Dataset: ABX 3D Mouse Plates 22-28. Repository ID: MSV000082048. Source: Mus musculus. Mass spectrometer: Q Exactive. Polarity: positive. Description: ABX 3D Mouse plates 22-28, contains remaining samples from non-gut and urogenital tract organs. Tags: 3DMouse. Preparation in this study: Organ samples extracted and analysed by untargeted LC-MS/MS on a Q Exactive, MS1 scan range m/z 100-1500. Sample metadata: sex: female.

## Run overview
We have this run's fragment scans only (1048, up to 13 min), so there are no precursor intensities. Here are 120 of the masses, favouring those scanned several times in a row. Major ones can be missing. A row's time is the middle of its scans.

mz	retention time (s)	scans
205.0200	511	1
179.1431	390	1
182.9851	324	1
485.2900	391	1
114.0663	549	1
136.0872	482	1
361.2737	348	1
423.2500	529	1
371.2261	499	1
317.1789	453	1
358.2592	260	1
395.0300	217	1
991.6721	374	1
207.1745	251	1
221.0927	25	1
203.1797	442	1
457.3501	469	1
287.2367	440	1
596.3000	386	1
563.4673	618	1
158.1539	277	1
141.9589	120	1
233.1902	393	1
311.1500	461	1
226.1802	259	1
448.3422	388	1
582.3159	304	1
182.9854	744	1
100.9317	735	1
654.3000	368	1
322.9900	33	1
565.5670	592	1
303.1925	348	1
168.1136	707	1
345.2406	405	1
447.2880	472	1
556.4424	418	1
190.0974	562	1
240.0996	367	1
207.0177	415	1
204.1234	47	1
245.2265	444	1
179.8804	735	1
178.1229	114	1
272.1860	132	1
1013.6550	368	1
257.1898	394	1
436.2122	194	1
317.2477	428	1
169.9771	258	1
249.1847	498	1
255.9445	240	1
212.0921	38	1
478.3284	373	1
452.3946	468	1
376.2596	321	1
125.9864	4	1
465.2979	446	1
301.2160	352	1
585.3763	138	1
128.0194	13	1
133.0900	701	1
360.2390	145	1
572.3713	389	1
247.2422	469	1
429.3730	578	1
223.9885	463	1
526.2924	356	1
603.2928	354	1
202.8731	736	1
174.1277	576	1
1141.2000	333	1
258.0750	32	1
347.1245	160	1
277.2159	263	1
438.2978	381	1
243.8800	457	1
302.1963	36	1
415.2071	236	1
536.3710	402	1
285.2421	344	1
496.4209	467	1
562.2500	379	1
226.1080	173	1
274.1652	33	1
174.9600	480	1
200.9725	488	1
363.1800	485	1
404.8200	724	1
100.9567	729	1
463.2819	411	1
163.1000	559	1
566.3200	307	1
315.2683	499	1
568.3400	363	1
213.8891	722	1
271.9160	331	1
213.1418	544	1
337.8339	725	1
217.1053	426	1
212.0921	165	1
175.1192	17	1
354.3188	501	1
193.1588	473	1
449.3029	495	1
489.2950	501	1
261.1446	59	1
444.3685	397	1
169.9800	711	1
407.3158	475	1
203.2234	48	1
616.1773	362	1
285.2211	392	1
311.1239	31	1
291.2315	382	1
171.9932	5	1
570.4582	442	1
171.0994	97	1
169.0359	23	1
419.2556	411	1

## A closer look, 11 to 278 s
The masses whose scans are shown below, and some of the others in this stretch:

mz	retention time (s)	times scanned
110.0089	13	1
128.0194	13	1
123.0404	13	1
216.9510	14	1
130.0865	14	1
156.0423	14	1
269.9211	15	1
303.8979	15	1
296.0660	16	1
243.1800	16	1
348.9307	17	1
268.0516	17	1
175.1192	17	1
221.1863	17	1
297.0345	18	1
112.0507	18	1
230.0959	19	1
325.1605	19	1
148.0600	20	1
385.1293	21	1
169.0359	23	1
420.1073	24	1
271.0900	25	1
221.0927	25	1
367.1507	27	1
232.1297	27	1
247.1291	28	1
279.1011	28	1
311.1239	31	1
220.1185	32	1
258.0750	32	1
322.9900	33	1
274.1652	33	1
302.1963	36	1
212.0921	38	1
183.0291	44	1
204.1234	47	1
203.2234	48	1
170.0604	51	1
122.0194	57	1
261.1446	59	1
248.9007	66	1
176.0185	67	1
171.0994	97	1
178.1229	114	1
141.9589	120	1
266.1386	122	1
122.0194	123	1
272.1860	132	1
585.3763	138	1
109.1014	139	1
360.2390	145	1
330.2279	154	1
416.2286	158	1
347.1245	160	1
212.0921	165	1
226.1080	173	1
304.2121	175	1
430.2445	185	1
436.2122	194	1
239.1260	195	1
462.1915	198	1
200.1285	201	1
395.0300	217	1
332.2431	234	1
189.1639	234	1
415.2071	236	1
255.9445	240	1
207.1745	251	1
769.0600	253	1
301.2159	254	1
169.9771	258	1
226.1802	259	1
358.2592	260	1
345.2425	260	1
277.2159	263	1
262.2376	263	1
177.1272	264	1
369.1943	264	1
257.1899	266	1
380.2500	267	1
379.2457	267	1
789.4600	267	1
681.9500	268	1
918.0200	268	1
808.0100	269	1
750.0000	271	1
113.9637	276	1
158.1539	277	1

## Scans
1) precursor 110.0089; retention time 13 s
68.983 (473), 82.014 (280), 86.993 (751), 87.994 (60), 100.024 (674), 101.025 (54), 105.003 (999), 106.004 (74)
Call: Reads as magnesium adduct ion (MgC3H4NO2+).

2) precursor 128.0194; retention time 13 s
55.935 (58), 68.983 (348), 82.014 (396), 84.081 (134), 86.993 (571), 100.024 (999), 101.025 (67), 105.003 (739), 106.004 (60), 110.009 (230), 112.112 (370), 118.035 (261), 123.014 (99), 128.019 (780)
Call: Reads as magnesium adduct ion (MgC3H6NO3+).

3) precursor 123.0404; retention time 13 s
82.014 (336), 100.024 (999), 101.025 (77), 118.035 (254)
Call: Reads as magnesium adduct ion (MgC4H7N2O+).

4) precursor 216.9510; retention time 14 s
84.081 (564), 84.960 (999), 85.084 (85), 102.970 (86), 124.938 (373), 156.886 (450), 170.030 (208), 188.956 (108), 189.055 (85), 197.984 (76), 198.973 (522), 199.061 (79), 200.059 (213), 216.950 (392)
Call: Likely inorganic or metal-containing ion. A better scan would help confirm this.

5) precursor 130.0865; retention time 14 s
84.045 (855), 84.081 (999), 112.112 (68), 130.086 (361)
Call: Losses from the precursor: CH2O2 to 84.081, C2H6O to 84.045. Fragment formulas: 84.081 C5H10N+, 84.045 C4H6NO+. [M+H]+ of C6H11NO2; best candidate, uncertain: Pipecolic acid, O=C(O)C1CCCCN1. Class: Carboxylic acids and derivatives.
Ranked candidates for C6H11NO2 [M+H]+:
  Pipecolic acid, O=C(O)C1CCCCN1: 0.70
  other: 0.30

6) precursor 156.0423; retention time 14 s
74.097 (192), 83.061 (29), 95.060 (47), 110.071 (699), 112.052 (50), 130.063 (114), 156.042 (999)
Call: Likely inorganic or metal-containing ion. A better scan would help confirm this.

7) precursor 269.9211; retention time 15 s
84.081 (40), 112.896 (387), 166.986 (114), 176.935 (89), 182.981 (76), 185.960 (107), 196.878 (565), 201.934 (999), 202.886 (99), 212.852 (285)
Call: Likely inorganic or metal-containing ion.

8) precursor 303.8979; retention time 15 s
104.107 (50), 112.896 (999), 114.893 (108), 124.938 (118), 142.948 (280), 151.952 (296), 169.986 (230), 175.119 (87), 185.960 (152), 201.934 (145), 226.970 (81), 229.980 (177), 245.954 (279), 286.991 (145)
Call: Likely inorganic or metal-containing ion.

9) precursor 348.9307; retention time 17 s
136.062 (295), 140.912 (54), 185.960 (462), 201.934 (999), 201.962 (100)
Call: Likely inorganic or metal-containing ion.

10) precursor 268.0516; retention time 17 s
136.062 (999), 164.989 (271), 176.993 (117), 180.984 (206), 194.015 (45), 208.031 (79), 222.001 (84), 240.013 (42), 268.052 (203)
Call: Composition C9H15KN3O2S+; not identified further. Another ion of the same compound would help confirm this.

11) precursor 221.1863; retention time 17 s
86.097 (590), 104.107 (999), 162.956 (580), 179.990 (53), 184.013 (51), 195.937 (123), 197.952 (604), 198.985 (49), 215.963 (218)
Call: Fragments with one fitting formula: 104.107 C5H14NO+, 86.097 C5H12N+. Often a marker: 104.107 (choline), 86.097 (leucine or isoleucine immonium); isomers are possible.

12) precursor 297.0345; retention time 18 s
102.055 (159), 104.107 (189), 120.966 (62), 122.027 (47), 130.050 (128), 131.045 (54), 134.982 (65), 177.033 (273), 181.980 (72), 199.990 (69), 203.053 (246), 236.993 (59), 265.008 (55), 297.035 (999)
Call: Losses from the precursor: CH4O to 265.008, C6H10O5 to 134.982. Tentative composition C7H15NaO9P+. Another ion of the same compound would help confirm this.

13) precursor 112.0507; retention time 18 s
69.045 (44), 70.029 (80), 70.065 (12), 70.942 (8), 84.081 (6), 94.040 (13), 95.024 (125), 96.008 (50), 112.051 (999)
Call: Losses from the precursor: NH3 to 95.024, H2O to 94.040, HNCO to 69.045. Fragment formulas: 95.024 C4H3N2O+, 94.040 C4H4N3+, 70.029 C3H4NO+, 69.045 C3H5N2+. Likely Cytosine, N=c1ccnc(O)[nH]1 (C4H5N3O, [M+H]+). Class: Diazines.
Ranked candidates for C4H5N3O [M+H]+:
  Cytosine, N=c1ccnc(O)[nH]1: 0.73
  Isocytosine, Nc1nc(=O)cc[nH]1: 0.04
  other: 0.23

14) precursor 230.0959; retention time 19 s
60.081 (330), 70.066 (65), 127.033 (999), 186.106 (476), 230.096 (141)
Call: [M+H]+ of Ergothioneine (C9H15N3O2S); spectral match. C[N+](C)(C)C(Cc1c[nH]c(=S)[nH]1)C(=O)[O-]

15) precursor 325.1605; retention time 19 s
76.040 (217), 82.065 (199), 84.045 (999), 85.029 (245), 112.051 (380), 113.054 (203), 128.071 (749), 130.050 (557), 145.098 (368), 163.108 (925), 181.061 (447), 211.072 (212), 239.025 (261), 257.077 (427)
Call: Losses from the precursor: C6H10O5 to 163.108, C6H12O6 to 145.098. Tentative composition C12H25N2O8+.
Ranked candidates for C12H24N2O8 [M+H]+:
  5-(beta-galactosyloxy)-lysine, NCC(CCC(N)C(=O)O)OC1OC(CO)C(O)C(O)C1O: 0.16
  2'-deamino-2'-hydroxyparomamine, NC1CC(N)C(OC2OC(CO)C(O)C(O)C2O)C(O)C1O: 0.08
  Galactosylhydroxylysine, NCCCCC(C(=O)O)N(O)C1OC(CO)C(O)C(O)C1O: 0.04
  other: 0.72

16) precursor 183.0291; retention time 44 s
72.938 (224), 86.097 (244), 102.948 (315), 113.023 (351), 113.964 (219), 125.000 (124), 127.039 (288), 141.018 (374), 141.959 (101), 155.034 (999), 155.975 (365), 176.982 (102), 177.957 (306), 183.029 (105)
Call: Losses from the precursor: CO to 155.034, C2H2O to 141.018. Fragments with one fitting formula: 127.039 C6H7O3+, 113.023 C5H5O3+.

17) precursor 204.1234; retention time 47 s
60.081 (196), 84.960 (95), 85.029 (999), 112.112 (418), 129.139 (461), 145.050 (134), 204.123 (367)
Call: Losses from the precursor: C3H9N to 145.050. [M]+ of C9H18NO4; a weak lead is Acetylcarnitine, CC(=O)OC(CC(=O)O)C[N+](C)(C)C or something close to it.

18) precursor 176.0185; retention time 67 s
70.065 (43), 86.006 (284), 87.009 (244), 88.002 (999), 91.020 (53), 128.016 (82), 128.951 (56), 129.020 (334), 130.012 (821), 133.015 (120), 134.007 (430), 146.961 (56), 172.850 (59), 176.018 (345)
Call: Losses from the precursor: C2H2O to 134.007, CH2O2 to 130.012.

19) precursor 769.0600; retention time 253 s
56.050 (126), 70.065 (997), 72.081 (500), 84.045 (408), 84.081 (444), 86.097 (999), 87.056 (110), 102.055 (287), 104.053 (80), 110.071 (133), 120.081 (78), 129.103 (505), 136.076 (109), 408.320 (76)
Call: Fragments with one fitting formula: 129.103 C6H13N2O+, 86.097 C5H12N+, 84.081 C5H10N+, 72.081 C4H10N+, 70.065 C4H8N+. Often a marker: 86.097 (leucine or isoleucine immonium), 84.081 (lysine or pipecolate immonium), 70.065 (proline immonium); isomers are possible.

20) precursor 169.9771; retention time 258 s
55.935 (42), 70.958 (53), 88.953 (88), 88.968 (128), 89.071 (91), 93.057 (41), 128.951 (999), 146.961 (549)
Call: Likely inorganic or metal-containing ion.

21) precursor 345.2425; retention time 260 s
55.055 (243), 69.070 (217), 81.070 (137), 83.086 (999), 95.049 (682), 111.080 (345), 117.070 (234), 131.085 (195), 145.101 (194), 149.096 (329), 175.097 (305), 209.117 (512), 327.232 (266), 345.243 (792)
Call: Assigned product ions: 95.049 C6H7O+, 83.086 C6H11+. Composition C22H33O3+; not identified further.

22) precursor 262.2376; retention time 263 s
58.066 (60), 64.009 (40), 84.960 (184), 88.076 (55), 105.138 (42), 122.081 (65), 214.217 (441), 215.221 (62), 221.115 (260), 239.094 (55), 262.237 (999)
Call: Assigned ions: 214.217 C13H28NO+, 122.081 C4H12NO3+. Tentative composition C14H32NO3+.
Ranked candidates for C14H32NO3 [M]+:
  CCCCCCCCCC[N+](O)(CCO)CCO (in silico): 0.11
  other: 0.89

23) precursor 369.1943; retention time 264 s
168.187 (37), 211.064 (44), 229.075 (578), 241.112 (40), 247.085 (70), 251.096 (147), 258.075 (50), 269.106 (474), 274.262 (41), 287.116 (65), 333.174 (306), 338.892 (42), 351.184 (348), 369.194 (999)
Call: Losses from the precursor: H2O to 351.184, 2 H2O to 333.174. Ranked ion formulas (unconfirmed): C16H33O7S+ 0.41; C19H30ClN2O3+ 0.15.

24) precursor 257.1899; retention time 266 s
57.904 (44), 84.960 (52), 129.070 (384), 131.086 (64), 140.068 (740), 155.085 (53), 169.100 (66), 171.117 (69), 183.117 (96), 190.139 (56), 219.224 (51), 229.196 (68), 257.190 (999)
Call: Tentative composition C18H25O+. A better scan would help confirm this.

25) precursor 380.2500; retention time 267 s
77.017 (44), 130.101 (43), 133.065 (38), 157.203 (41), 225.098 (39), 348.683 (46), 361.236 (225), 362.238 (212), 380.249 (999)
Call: Losses from the precursor: H2O to 362.238. Tentative composition C20H36NaO5+. The selected precursor is its M+1 isotope peak.

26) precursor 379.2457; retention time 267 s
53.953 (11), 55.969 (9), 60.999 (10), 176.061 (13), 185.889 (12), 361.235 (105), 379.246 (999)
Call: Losses from the precursor: H2O to 361.235. Tentative composition C20H36NaO5+.

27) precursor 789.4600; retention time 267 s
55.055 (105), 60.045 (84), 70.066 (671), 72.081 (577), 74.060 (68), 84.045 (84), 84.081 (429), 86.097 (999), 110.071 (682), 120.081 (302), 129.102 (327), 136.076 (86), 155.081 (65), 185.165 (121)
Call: Fragments with one fitting formula: 120.081 C8H10N+, 86.097 C5H12N+, 84.081 C5H10N+, 72.081 C4H10N+, 70.066 C4H8N+. Often a marker: 120.081 (phenylalanine immonium), 86.097 (leucine or isoleucine immonium), 84.081 (lysine or pipecolate immonium); isomers are possible.

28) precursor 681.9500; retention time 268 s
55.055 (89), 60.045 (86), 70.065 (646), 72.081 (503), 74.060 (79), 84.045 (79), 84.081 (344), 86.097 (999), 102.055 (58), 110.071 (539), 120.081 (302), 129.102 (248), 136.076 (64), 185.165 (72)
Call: Fragments with one fitting formula: 110.071 C5H8N3+, 86.097 C5H12N+, 84.081 C5H10N+, 72.081 C4H10N+, 70.065 C4H8N+. Often a marker: 110.071 (histidine immonium), 86.097 (leucine or isoleucine immonium), 84.081 (lysine or pipecolate immonium); isomers are possible.

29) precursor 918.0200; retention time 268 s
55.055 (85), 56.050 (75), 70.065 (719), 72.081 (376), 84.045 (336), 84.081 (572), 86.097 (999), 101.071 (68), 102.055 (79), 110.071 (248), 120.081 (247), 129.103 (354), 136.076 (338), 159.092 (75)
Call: Fragments with one fitting formula: 129.103 C6H13N2O+, 86.097 C5H12N+, 84.081 C5H10N+, 72.081 C4H10N+, 70.065 C4H8N+. Often a marker: 86.097 (leucine or isoleucine immonium), 84.081 (lysine or pipecolate immonium), 70.065 (proline immonium); isomers are possible.

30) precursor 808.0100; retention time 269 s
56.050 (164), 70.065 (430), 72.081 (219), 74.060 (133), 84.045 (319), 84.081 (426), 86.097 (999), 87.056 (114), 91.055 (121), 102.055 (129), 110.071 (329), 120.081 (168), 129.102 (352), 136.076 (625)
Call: Fragments with one fitting formula: 136.076 C8H10NO+, 86.097 C5H12N+, 84.081 C5H10N+, 84.045 C4H6NO+, 70.065 C4H8N+. Often a marker: 136.076 (tyrosine immonium), 86.097 (leucine or isoleucine immonium), 84.081 (lysine or pipecolate immonium); isomers are possible.

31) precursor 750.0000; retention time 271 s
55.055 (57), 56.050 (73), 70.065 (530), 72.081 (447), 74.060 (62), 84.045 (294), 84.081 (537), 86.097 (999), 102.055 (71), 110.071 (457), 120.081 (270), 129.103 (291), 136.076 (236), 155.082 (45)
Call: Fragments with one fitting formula: 110.071 C5H8N3+, 86.097 C5H12N+, 84.081 C5H10N+, 72.081 C4H10N+, 70.065 C4H8N+. Often a marker: 110.071 (histidine immonium), 86.097 (leucine or isoleucine immonium), 84.081 (lysine or pipecolate immonium); isomers are possible.

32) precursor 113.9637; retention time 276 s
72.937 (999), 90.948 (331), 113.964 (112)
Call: Likely inorganic or metal-containing ion.

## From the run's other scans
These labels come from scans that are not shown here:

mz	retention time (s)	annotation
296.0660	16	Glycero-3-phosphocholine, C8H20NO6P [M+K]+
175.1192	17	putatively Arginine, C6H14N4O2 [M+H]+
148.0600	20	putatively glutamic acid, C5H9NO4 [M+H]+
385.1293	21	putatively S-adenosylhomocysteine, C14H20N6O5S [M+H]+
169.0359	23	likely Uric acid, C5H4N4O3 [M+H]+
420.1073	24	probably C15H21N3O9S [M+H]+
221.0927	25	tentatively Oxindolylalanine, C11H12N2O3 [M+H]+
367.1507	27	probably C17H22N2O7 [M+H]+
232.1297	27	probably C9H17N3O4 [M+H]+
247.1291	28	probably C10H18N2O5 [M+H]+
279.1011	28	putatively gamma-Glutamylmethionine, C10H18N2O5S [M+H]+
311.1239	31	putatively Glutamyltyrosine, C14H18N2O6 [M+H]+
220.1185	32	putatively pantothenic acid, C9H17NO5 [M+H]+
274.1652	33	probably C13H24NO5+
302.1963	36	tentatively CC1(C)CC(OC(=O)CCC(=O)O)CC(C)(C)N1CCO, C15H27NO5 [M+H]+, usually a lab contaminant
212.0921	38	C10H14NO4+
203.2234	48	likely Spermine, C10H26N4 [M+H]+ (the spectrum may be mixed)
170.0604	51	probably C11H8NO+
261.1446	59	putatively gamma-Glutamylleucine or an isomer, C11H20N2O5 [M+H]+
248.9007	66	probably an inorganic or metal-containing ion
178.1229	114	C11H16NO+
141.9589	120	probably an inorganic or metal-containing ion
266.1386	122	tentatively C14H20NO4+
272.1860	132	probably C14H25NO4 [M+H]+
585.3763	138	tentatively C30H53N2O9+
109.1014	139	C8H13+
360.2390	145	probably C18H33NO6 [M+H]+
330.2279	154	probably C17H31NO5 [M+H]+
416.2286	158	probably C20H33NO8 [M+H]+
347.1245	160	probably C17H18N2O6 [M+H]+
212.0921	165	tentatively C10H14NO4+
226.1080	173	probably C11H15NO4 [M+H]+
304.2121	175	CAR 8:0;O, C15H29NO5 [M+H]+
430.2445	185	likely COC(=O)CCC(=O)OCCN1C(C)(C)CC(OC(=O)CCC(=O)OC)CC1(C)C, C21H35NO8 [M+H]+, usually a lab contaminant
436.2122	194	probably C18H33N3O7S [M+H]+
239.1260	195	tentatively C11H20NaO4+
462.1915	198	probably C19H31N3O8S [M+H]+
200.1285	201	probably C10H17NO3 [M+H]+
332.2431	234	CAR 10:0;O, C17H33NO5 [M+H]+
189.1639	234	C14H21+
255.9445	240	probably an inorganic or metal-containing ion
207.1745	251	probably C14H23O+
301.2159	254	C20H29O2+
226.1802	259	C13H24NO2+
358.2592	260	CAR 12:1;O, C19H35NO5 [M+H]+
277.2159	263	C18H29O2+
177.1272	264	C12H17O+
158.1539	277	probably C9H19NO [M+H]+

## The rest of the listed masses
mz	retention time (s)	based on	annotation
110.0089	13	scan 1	probably a magnesium adduct ion
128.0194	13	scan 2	probably a magnesium adduct ion
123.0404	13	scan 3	probably a magnesium adduct ion
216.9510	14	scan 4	probably an inorganic or metal-containing ion
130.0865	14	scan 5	tentatively Pipecolic acid, C6H11NO2 [M+H]+
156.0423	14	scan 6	probably an inorganic or metal-containing ion
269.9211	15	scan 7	probably an inorganic or metal-containing ion
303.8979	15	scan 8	probably an inorganic or metal-containing ion
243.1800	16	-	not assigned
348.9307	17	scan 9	probably an inorganic or metal-containing ion
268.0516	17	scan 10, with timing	probably [M+K]+ of the molecule that gives 230.0959 (putatively Ergothioneine)
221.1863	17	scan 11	not assigned
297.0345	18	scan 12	tentatively C7H15NaO9P+
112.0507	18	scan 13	likely Cytosine, C4H5N3O [M+H]+
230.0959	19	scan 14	putatively Ergothioneine, C9H15N3O2S [M+H]+
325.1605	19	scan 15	tentatively C12H25N2O8+
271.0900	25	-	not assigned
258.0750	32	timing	probably [M+K]+ of the molecule that gives 220.1185 (putatively pantothenic acid)
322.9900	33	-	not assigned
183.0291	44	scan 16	not assigned
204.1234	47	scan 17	tentatively Acetylcarnitine or an isomer, C9H18NO4 [M]+
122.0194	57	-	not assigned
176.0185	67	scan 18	not assigned
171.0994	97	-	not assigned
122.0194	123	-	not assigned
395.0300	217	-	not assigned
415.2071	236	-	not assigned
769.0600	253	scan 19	not assigned
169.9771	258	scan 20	probably an inorganic or metal-containing ion
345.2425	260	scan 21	C22H33O3+
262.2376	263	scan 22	tentatively C14H32NO3+
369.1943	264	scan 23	not assigned
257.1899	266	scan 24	tentatively C18H25O+
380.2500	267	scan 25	perhaps an isotope peak of C20H36NaO5+
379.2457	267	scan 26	tentatively C20H36NaO5+
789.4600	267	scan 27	not assigned
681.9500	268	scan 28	not assigned
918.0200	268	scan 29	not assigned
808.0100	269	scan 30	not assigned
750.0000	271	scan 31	not assigned
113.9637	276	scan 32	probably an inorganic or metal-containing ion

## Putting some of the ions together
- At 19 s, 2 masses probably come from one molecule, putatively Ergothioneine (C9H15N3O2S): 230.0959 [M+H]+ and 268.0516 [M+K]+.
- At 32 s, 2 masses probably come from one molecule, putatively pantothenic acid (C9H17NO5): 220.1185 [M+H]+ and 258.0750 [M+K]+.